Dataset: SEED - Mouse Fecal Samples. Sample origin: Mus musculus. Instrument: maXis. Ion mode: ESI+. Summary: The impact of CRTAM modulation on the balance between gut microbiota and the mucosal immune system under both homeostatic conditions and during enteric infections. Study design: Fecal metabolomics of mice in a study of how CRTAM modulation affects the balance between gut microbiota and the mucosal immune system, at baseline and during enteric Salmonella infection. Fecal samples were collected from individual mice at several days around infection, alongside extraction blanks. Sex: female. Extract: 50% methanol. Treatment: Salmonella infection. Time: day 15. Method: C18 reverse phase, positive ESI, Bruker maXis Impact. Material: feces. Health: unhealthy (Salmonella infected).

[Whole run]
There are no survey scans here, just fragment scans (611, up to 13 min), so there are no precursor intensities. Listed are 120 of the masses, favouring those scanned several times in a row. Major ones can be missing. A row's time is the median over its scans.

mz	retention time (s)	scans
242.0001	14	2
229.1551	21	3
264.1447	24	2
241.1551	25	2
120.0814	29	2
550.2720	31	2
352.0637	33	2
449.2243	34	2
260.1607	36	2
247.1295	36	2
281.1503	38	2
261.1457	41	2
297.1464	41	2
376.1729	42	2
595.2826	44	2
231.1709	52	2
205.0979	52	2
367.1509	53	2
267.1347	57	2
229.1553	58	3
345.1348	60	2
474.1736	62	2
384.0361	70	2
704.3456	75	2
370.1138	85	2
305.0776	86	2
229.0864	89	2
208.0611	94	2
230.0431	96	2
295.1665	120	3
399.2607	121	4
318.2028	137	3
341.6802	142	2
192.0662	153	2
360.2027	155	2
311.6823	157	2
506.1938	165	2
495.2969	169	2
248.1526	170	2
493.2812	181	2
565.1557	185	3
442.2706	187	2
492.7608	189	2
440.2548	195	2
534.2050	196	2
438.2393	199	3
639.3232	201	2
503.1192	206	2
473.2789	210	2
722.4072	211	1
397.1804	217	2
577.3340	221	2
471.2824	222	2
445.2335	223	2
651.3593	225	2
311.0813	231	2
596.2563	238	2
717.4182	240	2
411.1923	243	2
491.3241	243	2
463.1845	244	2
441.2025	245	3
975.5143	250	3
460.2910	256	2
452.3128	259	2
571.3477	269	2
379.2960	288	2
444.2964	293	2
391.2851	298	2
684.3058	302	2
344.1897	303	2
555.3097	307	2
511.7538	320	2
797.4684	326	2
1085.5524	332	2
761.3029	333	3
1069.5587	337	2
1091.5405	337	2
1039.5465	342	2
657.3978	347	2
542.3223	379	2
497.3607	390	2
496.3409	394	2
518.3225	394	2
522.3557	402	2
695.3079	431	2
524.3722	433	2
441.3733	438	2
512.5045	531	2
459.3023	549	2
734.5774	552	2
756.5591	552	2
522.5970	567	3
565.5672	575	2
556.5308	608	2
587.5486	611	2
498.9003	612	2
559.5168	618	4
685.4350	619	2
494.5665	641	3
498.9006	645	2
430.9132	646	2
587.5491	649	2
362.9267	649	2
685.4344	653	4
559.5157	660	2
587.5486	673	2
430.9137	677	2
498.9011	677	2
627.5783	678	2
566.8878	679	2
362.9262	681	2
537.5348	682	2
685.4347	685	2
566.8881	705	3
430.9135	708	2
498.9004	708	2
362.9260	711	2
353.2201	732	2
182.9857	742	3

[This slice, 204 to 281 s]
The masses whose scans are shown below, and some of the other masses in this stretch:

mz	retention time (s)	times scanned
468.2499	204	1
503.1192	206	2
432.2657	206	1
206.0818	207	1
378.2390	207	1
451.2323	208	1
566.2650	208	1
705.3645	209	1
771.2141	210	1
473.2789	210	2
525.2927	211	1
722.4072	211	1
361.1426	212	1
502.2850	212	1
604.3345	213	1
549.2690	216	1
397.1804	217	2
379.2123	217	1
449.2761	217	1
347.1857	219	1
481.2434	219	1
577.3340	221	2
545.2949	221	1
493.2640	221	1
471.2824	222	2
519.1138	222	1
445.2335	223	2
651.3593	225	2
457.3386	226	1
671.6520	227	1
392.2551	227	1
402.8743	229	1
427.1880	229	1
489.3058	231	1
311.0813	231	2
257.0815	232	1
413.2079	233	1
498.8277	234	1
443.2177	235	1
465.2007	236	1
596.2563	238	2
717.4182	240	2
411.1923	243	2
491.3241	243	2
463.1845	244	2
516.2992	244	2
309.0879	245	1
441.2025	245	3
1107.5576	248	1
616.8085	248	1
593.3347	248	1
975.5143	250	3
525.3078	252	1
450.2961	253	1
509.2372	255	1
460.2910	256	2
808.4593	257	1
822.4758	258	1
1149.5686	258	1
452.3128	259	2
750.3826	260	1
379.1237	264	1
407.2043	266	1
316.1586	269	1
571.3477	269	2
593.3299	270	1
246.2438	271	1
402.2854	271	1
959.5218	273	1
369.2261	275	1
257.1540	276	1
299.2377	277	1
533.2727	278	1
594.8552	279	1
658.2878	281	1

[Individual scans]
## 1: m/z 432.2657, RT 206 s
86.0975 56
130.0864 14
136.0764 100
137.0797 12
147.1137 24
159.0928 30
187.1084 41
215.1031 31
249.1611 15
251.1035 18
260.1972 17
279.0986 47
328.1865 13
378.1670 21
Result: Low-mass fragments fit 147.1137 C6H15N2O2+, 136.0764 C8H10NO+, 86.0975 C5H12N+. No confident formula. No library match.

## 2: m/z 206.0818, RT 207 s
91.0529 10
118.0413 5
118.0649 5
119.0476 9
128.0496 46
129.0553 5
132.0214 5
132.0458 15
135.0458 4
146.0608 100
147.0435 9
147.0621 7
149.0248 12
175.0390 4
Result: Tentatively Methyl oxindole-3-acetate, COC(=O)CC1C(=O)Nc2ccccc21 (C11H11NO3, [M+H]+).
Peak formulas, by exact mass: 118.0649 C8H8N+ (loss of C3H4O3) | 128.0496 C9H6N+ (loss of C2H6O3) | 132.0458 C8H6NO+ (loss of C3H6O2) | 146.0608 C9H8NO+ (loss of C2H4O2) | 149.0248 C8H5O3+ (loss of C3H7N) | 175.0390 C10H7O3+ (loss of CH5N)
Candidates for C11H11NO3 [M+H]+, with the chance of each: Methyl oxindole-3-acetate, COC(=O)CC1C(=O)Nc2ccccc21, p=0.66 | 2-(4-oxo-2,3-dihydro-1H-quinolin-2-yl)acetic acid, O=C(O)CC1CC(=O)c2ccccc2N1, p=0.04 | not listed, p=0.30

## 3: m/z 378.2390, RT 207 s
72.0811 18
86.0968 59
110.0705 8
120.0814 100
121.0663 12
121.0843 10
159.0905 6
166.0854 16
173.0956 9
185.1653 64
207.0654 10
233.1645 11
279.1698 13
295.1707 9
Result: Likely formula C20H31N3O4 ([M+H]+, ion C20H32N3O4+).
Peak formulas, by exact mass: 72.0811 C4H10N+ | 86.0968 C5H12N+ | 120.0814 C8H10N+ | 185.1653 C10H21N2O+ (loss of C10H11NO3) | 207.0654 C11H11O4+ (loss of C9H21N3) | 233.1645 C14H21N2O+ (loss of C6H11NO3)
Candidates for C20H31N3O4 [M+H]+, with the chance of each: Val-Leu-Phe, CC(C)CC(NC(=O)C(N)C(C)C)C(=O)NC(Cc1ccccc1)C(=O)O, p=0.19 | Val-Ile-Phe, CCC(C)C(NC(=O)C(N)C(C)C)C(=O)NC(Cc1ccccc1)C(=O)O, p=0.08 | not listed, p=0.73

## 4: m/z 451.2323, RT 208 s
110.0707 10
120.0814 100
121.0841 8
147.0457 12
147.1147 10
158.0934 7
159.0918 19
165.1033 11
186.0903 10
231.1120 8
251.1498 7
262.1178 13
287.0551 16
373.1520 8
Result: Low-mass fragments fit 165.1033 C9H13N2O+, 159.0918 C10H11N2+, 120.0814 C8H10N+. No confident formula. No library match.

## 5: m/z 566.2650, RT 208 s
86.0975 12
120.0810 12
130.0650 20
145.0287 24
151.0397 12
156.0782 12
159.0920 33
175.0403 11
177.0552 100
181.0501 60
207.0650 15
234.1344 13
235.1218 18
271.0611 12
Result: Low-mass fragments fit 159.0920 C10H11N2+, 130.0650 C9H8N+, 120.0810 C8H10N+, 86.0975 C5H12N+. No confident formula. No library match.

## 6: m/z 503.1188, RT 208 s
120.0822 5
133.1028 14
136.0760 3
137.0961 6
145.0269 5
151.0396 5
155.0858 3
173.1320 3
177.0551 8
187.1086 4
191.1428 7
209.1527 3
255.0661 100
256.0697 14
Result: Likely Malonyldaidzin, O=C(O)CC(=O)OCC1OC(Oc2ccc3c(=O)c(-c4ccc(O)cc4)coc3c2)C(O)C(O)C1O or a close isomer (C24H22O12, [M+H]+).
Peak formulas, by exact mass: 137.0961 C9H13O+ | 151.0396 C8H7O3+ | 177.0551 C10H9O3+ | 255.0661 C15H11O4+
Candidates for C24H22O12 [M+H]+, with the chance of each: Malonyldaidzin, O=C(O)CC(=O)OCC1OC(Oc2ccc3c(=O)c(-c4ccc(O)cc4)coc3c2)C(O)C(O)C1O, p=0.11 | not listed, p=0.89

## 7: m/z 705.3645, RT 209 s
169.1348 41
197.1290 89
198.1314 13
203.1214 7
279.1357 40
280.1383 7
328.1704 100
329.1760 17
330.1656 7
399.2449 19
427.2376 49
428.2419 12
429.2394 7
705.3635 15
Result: Likely formula C34H52N6O8S ([M+H]+, ion C34H53N6O8S+).
Peak formulas, by exact mass: 169.1348 C9H17N2O+ | 197.1290 C10H17N2O2+ | 203.1214 C9H19N2OS+ | 705.3635 precursor
Candidates for C34H52N6O8S [M+H]+, with the chance of each: CSCCC(NC(=O)C(NC(=O)C1CCCN1)C(C)C)C(=O)NC(C(=O)N1CCCC1C(=O)NC(Cc1ccc(O)cc1)C(=O)O)C(C)C (in silico), p=0.11 | not listed, p=0.89

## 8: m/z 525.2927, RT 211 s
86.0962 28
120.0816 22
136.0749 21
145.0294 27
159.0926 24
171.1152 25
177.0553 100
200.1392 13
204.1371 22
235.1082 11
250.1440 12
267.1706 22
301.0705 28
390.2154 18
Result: Low-mass fragments fit 159.0926 C10H11N2+, 120.0816 C8H10N+, 86.0962 C5H12N+. No confident formula. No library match.

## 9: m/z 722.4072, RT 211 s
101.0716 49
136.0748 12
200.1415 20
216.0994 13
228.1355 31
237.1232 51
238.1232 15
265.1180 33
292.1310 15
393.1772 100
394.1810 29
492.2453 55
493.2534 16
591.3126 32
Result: Low-mass fragments fit 101.0716 C4H9N2O+. No confident formula. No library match.

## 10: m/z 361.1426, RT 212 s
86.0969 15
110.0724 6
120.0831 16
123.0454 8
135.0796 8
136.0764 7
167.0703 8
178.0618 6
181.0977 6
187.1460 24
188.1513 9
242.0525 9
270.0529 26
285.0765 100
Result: Low-mass fragments fit 136.0764 C8H10NO+, 123.0454 C7H7O2+, 86.0969 C5H12N+. No confident formula. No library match.

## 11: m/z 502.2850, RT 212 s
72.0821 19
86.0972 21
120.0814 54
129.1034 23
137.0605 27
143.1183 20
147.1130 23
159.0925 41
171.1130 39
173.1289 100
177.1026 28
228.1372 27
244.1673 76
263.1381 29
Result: Composition C25H44NO7S+; not identified further. A better scan would help confirm this.

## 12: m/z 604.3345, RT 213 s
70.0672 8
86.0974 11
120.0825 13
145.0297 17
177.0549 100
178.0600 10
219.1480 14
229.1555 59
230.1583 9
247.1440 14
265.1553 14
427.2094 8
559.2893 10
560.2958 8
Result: Ion formula probably C30H46N5O8+.
Peak formulas, by exact mass: 86.0974 C5H12N+ | 145.0297 C9H5O2+ | 177.0549 C10H9O3+ | 229.1555 C11H21N2O3+ | 265.1553 C14H21N2O3+ | 427.2094 C20H31N2O8+ (loss of C10H15N3) | 560.2958 C29H42N3O8+ (loss of CH4N2)

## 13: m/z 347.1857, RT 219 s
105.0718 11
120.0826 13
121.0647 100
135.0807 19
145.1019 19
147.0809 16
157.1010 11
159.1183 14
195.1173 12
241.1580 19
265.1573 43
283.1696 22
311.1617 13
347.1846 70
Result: Precursor loses CH2O2 + H2O to 283.1696. Low-mass fragments fit 159.1183 C12H15+, 157.1010 C12H13+, 145.1019 C11H13+. No confident formula. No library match.

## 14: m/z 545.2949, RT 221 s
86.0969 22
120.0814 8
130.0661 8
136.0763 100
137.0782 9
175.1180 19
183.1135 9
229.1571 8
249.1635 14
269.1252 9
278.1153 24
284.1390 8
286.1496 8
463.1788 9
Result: Low-mass fragments fit 136.0763 C8H10NO+, 130.0661 C9H8N+, 120.0814 C8H10N+, 86.0969 C5H12N+. No confident formula. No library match.

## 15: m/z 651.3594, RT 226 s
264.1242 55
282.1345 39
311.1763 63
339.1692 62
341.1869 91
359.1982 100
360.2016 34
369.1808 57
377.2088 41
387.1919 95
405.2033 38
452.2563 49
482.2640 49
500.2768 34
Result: Likely formula C32H50N4O10 ([M+H]+, ion C32H51N4O10+).
Peak formulas, by exact mass: 264.1242 C14H18NO4+ | 282.1345 C14H20NO5+ | 311.1763 C19H23N2O2+ | 341.1869 C20H25N2O3+ | 359.1982 C20H27N2O4+ | 369.1808 C21H25N2O4+ | 377.2088 C20H29N2O5+ | 387.1919 C21H27N2O5+ | 405.2033 C21H29N2O6+ | 452.2563 C28H36O5+• | 482.2640 C24H38N2O8+• | 500.2768 C27H38N3O6+ (loss of C5H13NO4)
Candidates for C32H50N4O10 [M+H]+, with the chance of each: CC(C)CC(NC(=O)C(Cc1ccccc1)NCC(=O)C(O)C(O)C(O)CO)C(=O)NC(CC(C)C)C(=O)N1CCCC1C(=O)O (in silico), p=0.18 | not listed, p=0.82

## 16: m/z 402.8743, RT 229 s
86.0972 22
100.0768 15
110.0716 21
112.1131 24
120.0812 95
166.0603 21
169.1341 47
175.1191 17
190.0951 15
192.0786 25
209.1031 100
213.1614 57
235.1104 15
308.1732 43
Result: Low-mass fragments fit 120.0812 C8H10N+, 112.1131 C7H14N+, 110.0716 C5H8N3+, 100.0768 C5H10NO+, 86.0972 C5H12N+. No confident formula. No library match.

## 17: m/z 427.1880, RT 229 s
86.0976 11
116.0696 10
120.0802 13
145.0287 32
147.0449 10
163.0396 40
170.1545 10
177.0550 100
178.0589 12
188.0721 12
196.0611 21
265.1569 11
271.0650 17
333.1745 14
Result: Likely formula C23H26N2O6 ([M+H]+, ion C23H27N2O6+).
Peak formulas, by exact mass: 86.0976 C5H12N+ | 145.0287 C9H5O2+ | 147.0449 C9H7O2+ | 163.0396 C9H7O3+ | 170.1545 C10H20NO+ | 177.0550 C10H9O3+ | 188.0721 C11H10NO2+ | 196.0611 C9H10NO4+ | 265.1569 C14H21N2O3+ (loss of C9H6O3) | 333.1745 C22H23NO2+•
Candidates for C23H26N2O6 [M+H]+, with the chance of each: COc1cc(C=CC(=O)NCCCNC(=O)C=Cc2ccc(O)c(OC)c2)ccc1O, p=0.07 | COc1cc(C=CC(=O)NCCCCNC(=O)C=Cc2ccc(O)c(O)c2)ccc1O (in silico), p=0.04 | COc1ccc(C=CC(=O)NCCCNC(=O)C=Cc2ccc(OC)c(O)c2)cc1O, p=0.03 | not listed, p=0.86

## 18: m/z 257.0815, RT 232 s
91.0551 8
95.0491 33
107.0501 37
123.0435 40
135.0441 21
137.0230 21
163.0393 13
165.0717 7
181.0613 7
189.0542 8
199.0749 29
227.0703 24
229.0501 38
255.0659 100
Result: [M+H]+ of C15H12O4, probably Dihydrodaidzein, O=C1c2ccc(O)cc2OCC1c1ccc(O)cc1.
Peak formulas, by exact mass: 91.0551 C7H7+ benzyl/tropylium | 95.0491 C6H7O+ (piece *c1ccc(O)cc1) | 107.0501 C7H7O+ (loss of C8H6O3) | 135.0441 C8H7O2+ (loss of C7H6O2) | 137.0230 C7H5O3+ (loss of C8H8O) | 163.0393 C9H7O3+ (piece *C1COc2cc(O)ccc2C1=O) | 227.0703 C14H11O3+ (loss of CH2O) | 229.0501 C13H9O4+ (loss of C2H4)
Candidates for C15H12O4 [M+H]+, with the chance of each: Dihydrodaidzein, O=C1c2ccc(O)cc2OCC1c1ccc(O)cc1, p=0.75 | isoliquiritigenin, O=C(C=Cc1ccc(O)cc1)c1ccc(O)cc1O, p=0.04 | 5-hydroxy-3-(4-hydroxyphenyl)-2,3-dihydrochromen-4-one, O=C1c2c(O)cccc2OCC1c1ccc(O)cc1, p=0.03 | not listed, p=0.18

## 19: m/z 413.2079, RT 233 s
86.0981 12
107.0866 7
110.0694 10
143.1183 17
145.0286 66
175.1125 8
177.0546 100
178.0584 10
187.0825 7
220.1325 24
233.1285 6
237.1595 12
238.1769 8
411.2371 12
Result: Likely formula C23H28N2O5 ([M+H]+, ion C23H29N2O5+).
Peak formulas, by exact mass: 107.0866 C8H11+ | 143.1183 C7H15N2O+ | 145.0286 C9H5O2+ | 175.1125 C12H15O+ | 177.0546 C10H9O3+ | 233.1285 C13H17N2O2+ (loss of C10H12O3) | 237.1595 C13H21N2O2+ (loss of C10H8O3)
Candidates for C23H28N2O5 [M+H]+, with the chance of each: COc1cc(C=CC(=O)NCCCCNC(=O)CCc2ccc(O)cc2)ccc1O (in silico), p=0.11 | not listed, p=0.89

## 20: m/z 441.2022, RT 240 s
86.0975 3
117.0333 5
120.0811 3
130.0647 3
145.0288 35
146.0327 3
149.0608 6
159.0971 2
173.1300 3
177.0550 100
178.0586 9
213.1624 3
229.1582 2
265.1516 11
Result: Tentative: Diferuloyl putrescine (C24H28N2O6, [M+H]+), c1c(C=CC(=O)NCCCCNC(=O)C=Cc2ccc(O)c(OC)c2)ccc(O)c1OC, or a close isomer.
Peak formulas, by exact mass: 117.0333 C8H5O+ | 145.0288 C9H5O2+ | 149.0608 C9H9O2+ | 177.0550 C10H9O3+

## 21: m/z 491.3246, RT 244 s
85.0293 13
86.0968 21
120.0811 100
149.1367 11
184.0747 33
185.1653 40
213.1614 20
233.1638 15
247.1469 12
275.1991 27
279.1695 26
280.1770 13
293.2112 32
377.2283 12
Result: Low-mass fragments fit 120.0811 C8H10N+, 86.0968 C5H12N+, 85.0293 C4H5O2+. No confident formula. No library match.

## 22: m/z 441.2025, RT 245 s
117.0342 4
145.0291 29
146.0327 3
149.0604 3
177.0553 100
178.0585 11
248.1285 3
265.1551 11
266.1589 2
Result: Level 2: Diferuloyl putrescine | C24H28N2O6 | [M+H]+ | COc1cc(C=CC(=O)NCCCCNC(=O)C=Cc2ccc(O)c(OC)c2)ccc1O Isomers are not excluded.
Peak formulas, by exact mass: 117.0342 C8H5O+ | 145.0291 C9H5O2+ | 149.0604 C9H9O2+ (piece *C=Cc1ccc(O)c(OC)c1) | 177.0553 C10H9O3+ feruloyl acylium | 248.1285 C14H18NO3+ (piece *CCCCNC(=O)C=Cc1ccc(O)c(OC)c1) | 265.1551 C14H21N2O3+ (piece *NCCCCNC(=O)C=Cc1ccc(O)c(OC)c1)

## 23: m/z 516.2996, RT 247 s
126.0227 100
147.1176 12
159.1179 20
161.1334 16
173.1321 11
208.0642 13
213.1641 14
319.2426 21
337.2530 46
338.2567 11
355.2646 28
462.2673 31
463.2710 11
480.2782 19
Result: Likely formula C26H45NO7S ([M+H]+, ion C26H46NO7S+).
Peak formulas, by exact mass: 126.0227 C2H8NO3S+ | 147.1176 C11H15+ | 159.1179 C12H15+ | 161.1334 C12H17+ | 208.0642 C7H14NO4S+ | 213.1641 C16H21+ | 319.2426 C24H31+ | 337.2530 C24H33O+ | 355.2646 C24H35O2+ | 462.2673 C26H40NO4S+ (loss of 3 H2O) | 480.2782 C26H42NO5S+ (loss of 2 H2O)

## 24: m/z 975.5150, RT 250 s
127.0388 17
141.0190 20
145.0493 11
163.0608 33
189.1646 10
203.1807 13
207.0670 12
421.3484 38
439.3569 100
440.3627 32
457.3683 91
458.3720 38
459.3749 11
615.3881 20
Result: Likely formula C48H78O20 ([M+H]+, ion C48H79O20+).
Peak formulas, by exact mass: 127.0388 C6H7O3+ | 141.0190 C6H5O4+ | 145.0493 C6H9O4+ | 163.0608 C6H11O5+ | 189.1646 C14H21+ | 203.1807 C15H23+ | 207.0670 C11H11O4+ | 421.3484 C30H45O+ | 439.3569 C30H47O2+ | 457.3683 C30H49O3+

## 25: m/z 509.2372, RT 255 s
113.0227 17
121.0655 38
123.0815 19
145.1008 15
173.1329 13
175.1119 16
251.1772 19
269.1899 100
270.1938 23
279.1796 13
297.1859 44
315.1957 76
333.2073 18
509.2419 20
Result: Likely formula C26H36O10 ([M+H]+, ion C26H37O10+).
Peak formulas, by exact mass: 121.0655 C8H9O+ | 123.0815 C8H11O+ | 145.1008 C11H13+ | 173.1329 C13H17+ | 175.1119 C12H15O+ | 269.1899 C19H25O+ | 297.1859 C20H25O2+ | 315.1957 C20H27O3+ (loss of C6H10O7) | 333.2073 C20H29O4+ (loss of C6H8O6) | 509.2419 precursor

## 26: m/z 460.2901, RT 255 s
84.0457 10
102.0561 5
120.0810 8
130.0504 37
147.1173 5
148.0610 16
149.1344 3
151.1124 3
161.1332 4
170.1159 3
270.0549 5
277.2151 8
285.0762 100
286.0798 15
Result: Ion formula probably C23H42NO8+. A better scan would help confirm this. Much of the strong signal is not assigned to this ion.

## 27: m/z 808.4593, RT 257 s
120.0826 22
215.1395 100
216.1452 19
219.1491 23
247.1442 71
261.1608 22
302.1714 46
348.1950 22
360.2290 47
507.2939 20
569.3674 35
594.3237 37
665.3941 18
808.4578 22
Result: No confident formula. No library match.

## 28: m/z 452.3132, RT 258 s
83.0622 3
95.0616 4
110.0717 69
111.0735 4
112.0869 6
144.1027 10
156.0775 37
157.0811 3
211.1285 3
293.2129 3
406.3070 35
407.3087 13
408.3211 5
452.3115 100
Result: Likely formula C24H41N3O5 ([M+H]+, ion C24H42N3O5+).
Peak formulas, by exact mass: 95.0616 C5H7N2+ | 110.0717 C5H8N3+ | 112.0869 C5H10N3+ | 144.1027 C7H14NO2+ | 156.0775 C6H10N3O2+ | 211.1285 C7H19N2O5+ | 293.2129 C18H29O3+ (loss of C6H13N3O2) | 406.3070 C23H40N3O3+ (loss of CH2O2) | 452.3115 precursor
Candidates for C24H41N3O5 [M+H]+, with the chance of each: O=C(O)CCCCCCCCCCCCCCCCC(=O)NC(Cc1cnc[nH]1)C(=O)O (in silico), p=0.12 | O=C(CCCCCCCC1OC1CCCCCCCCO)NC(Cc1cnc[nH]1)C(=O)O (in silico), p=0.04 | not listed, p=0.84

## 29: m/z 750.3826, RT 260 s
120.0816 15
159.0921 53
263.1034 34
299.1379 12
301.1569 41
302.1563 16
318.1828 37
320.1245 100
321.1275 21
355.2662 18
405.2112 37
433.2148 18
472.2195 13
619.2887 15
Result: Likely formula C38H51N7O9 ([M+H]+, ion C38H52N7O9+).
Peak formulas, by exact mass: 120.0816 C8H10N+ | 159.0921 C10H11N2+ | 263.1034 C13H15N2O4+ | 301.1569 C17H21N2O3+ | 318.1828 C17H24N3O3+ | 320.1245 C15H18N3O5+ | 405.2112 C15H29N6O7+ | 433.2148 C26H29N2O4+ | 619.2887 C32H39N6O7+ (loss of C6H13NO2)

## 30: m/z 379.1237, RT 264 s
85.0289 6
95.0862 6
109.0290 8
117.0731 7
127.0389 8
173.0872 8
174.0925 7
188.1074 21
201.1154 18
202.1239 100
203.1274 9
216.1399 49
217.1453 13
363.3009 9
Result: Low-mass fragments fit 109.0290 C6H5O2+, 95.0862 C7H11+, 85.0289 C4H5O2+. No confident formula. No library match.

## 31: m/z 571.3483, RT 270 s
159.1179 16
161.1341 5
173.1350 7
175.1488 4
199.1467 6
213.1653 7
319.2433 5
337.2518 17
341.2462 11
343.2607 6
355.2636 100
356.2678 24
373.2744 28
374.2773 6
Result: Composition C30H51O10+; not identified further. A better scan would help confirm this. Much of the strong signal is not assigned to this ion.

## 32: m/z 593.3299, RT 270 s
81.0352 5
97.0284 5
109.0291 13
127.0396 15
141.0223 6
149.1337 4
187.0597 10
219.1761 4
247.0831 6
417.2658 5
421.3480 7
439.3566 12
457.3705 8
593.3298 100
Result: Low-mass fragments fit 149.1337 C11H17+, 127.0396 C6H7O3+, 109.0291 C6H5O2+. No confident formula. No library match.

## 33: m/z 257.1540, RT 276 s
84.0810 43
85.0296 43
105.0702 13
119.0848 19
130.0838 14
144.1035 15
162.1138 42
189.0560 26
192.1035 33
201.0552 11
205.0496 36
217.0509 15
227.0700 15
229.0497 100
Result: Low-mass fragments fit 105.0702 C8H9+, 85.0296 C4H5O2+, 84.0810 C5H10N+. No confident formula. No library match.

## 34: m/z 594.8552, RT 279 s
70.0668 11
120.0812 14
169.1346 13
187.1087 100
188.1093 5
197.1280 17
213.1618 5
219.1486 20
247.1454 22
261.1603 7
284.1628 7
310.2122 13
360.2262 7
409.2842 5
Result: Low-mass fragments fit 169.1346 C9H17N2O+, 120.0812 C8H10N+. No confident formula. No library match.

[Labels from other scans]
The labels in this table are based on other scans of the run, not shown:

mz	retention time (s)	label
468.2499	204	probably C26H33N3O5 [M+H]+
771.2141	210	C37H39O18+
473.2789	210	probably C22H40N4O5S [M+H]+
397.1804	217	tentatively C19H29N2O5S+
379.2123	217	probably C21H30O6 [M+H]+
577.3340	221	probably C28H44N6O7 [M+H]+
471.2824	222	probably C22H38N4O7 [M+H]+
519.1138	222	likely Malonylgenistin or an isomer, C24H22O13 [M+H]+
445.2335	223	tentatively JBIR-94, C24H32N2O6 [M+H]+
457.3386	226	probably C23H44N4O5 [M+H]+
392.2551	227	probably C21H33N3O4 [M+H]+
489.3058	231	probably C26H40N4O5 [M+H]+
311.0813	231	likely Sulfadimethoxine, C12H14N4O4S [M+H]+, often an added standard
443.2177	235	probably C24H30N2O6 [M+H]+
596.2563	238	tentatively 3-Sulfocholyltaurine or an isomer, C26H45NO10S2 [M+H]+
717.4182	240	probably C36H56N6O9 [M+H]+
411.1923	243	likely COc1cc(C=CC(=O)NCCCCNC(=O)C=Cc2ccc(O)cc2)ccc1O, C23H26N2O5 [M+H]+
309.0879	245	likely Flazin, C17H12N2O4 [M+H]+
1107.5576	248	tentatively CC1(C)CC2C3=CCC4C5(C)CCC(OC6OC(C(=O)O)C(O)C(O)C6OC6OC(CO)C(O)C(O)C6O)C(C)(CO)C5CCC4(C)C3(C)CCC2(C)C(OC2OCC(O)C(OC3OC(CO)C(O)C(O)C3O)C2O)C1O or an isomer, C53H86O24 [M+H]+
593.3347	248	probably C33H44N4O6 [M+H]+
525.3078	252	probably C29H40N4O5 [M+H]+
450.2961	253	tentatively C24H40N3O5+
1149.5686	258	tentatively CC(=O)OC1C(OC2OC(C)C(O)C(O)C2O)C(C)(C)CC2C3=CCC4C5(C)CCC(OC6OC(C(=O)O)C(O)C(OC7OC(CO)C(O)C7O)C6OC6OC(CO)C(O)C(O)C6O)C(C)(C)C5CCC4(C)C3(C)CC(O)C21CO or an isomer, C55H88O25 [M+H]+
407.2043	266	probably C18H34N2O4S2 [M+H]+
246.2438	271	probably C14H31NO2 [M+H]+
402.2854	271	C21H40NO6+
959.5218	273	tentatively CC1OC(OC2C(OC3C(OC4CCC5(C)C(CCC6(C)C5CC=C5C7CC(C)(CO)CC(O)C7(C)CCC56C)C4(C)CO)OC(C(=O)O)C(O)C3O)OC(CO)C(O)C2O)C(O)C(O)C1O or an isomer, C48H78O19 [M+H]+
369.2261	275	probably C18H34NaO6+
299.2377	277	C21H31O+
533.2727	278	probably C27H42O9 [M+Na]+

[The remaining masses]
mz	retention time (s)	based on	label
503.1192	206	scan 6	likely Malonyldaidzin or an isomer, C24H22O12 [M+H]+
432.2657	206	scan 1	unknown
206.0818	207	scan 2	tentatively Methyl oxindole-3-acetate, C11H11NO3 [M+H]+
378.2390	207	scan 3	probably C20H31N3O4 [M+H]+
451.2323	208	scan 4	unknown
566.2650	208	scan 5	unknown
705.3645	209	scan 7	probably C34H52N6O8S [M+H]+
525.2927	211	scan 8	unknown
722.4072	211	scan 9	unknown
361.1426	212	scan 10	unknown
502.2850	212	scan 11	probably C25H44NO7S+
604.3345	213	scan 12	tentatively C30H46N5O8+
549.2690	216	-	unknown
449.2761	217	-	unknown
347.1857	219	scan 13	unknown
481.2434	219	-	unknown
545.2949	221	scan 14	unknown
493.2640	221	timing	probably [M+Na]+ of the molecule that gives 471.2824 (C22H38N4O7)
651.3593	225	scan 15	probably C32H50N4O10 [M+H]+
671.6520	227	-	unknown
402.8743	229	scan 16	unknown
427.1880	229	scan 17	probably C23H26N2O6 [M+H]+
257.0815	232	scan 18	likely Dihydrodaidzein, C15H12O4 [M+H]+
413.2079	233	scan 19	probably C23H28N2O5 [M+H]+
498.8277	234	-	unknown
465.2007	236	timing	probably [M+Na]+ of the molecule that gives 443.2177 (C24H30N2O6)
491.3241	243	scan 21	unknown
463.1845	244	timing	probably [M+Na]+ of the molecule that gives 441.2025 (putatively Diferuloyl putrescine)
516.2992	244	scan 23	probably C26H45NO7S [M+H]+
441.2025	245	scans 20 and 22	putatively Diferuloyl putrescine, C24H28N2O6 [M+H]+
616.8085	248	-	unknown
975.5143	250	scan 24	probably C48H78O20 [M+H]+
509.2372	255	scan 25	probably C26H36O10 [M+H]+
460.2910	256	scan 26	tentatively C23H42NO8+ (the spectrum may be mixed)
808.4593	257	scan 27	unknown
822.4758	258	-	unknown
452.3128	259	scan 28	probably C24H41N3O5 [M+H]+
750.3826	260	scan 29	probably C38H51N7O9 [M+H]+
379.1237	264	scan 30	unknown
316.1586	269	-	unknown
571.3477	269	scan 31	probably C30H51O10+ (the spectrum may be mixed)
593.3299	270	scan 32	unknown
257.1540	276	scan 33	unknown
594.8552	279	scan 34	unknown
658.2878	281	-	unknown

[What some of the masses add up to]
- At 222 s, 2 masses probably come from one molecule, C22H38N4O7: 471.2824 [M+H]+ and 493.2640 [M+Na]+.
- At 235 s, 2 masses probably come from one molecule, C24H30N2O6: 443.2177 [M+H]+ and 465.2007 [M+Na]+.
- At 245 s, 2 masses probably come from one molecule, putatively Diferuloyl putrescine (C24H28N2O6): 441.2025 [M+H]+ and 463.1845 [M+Na]+.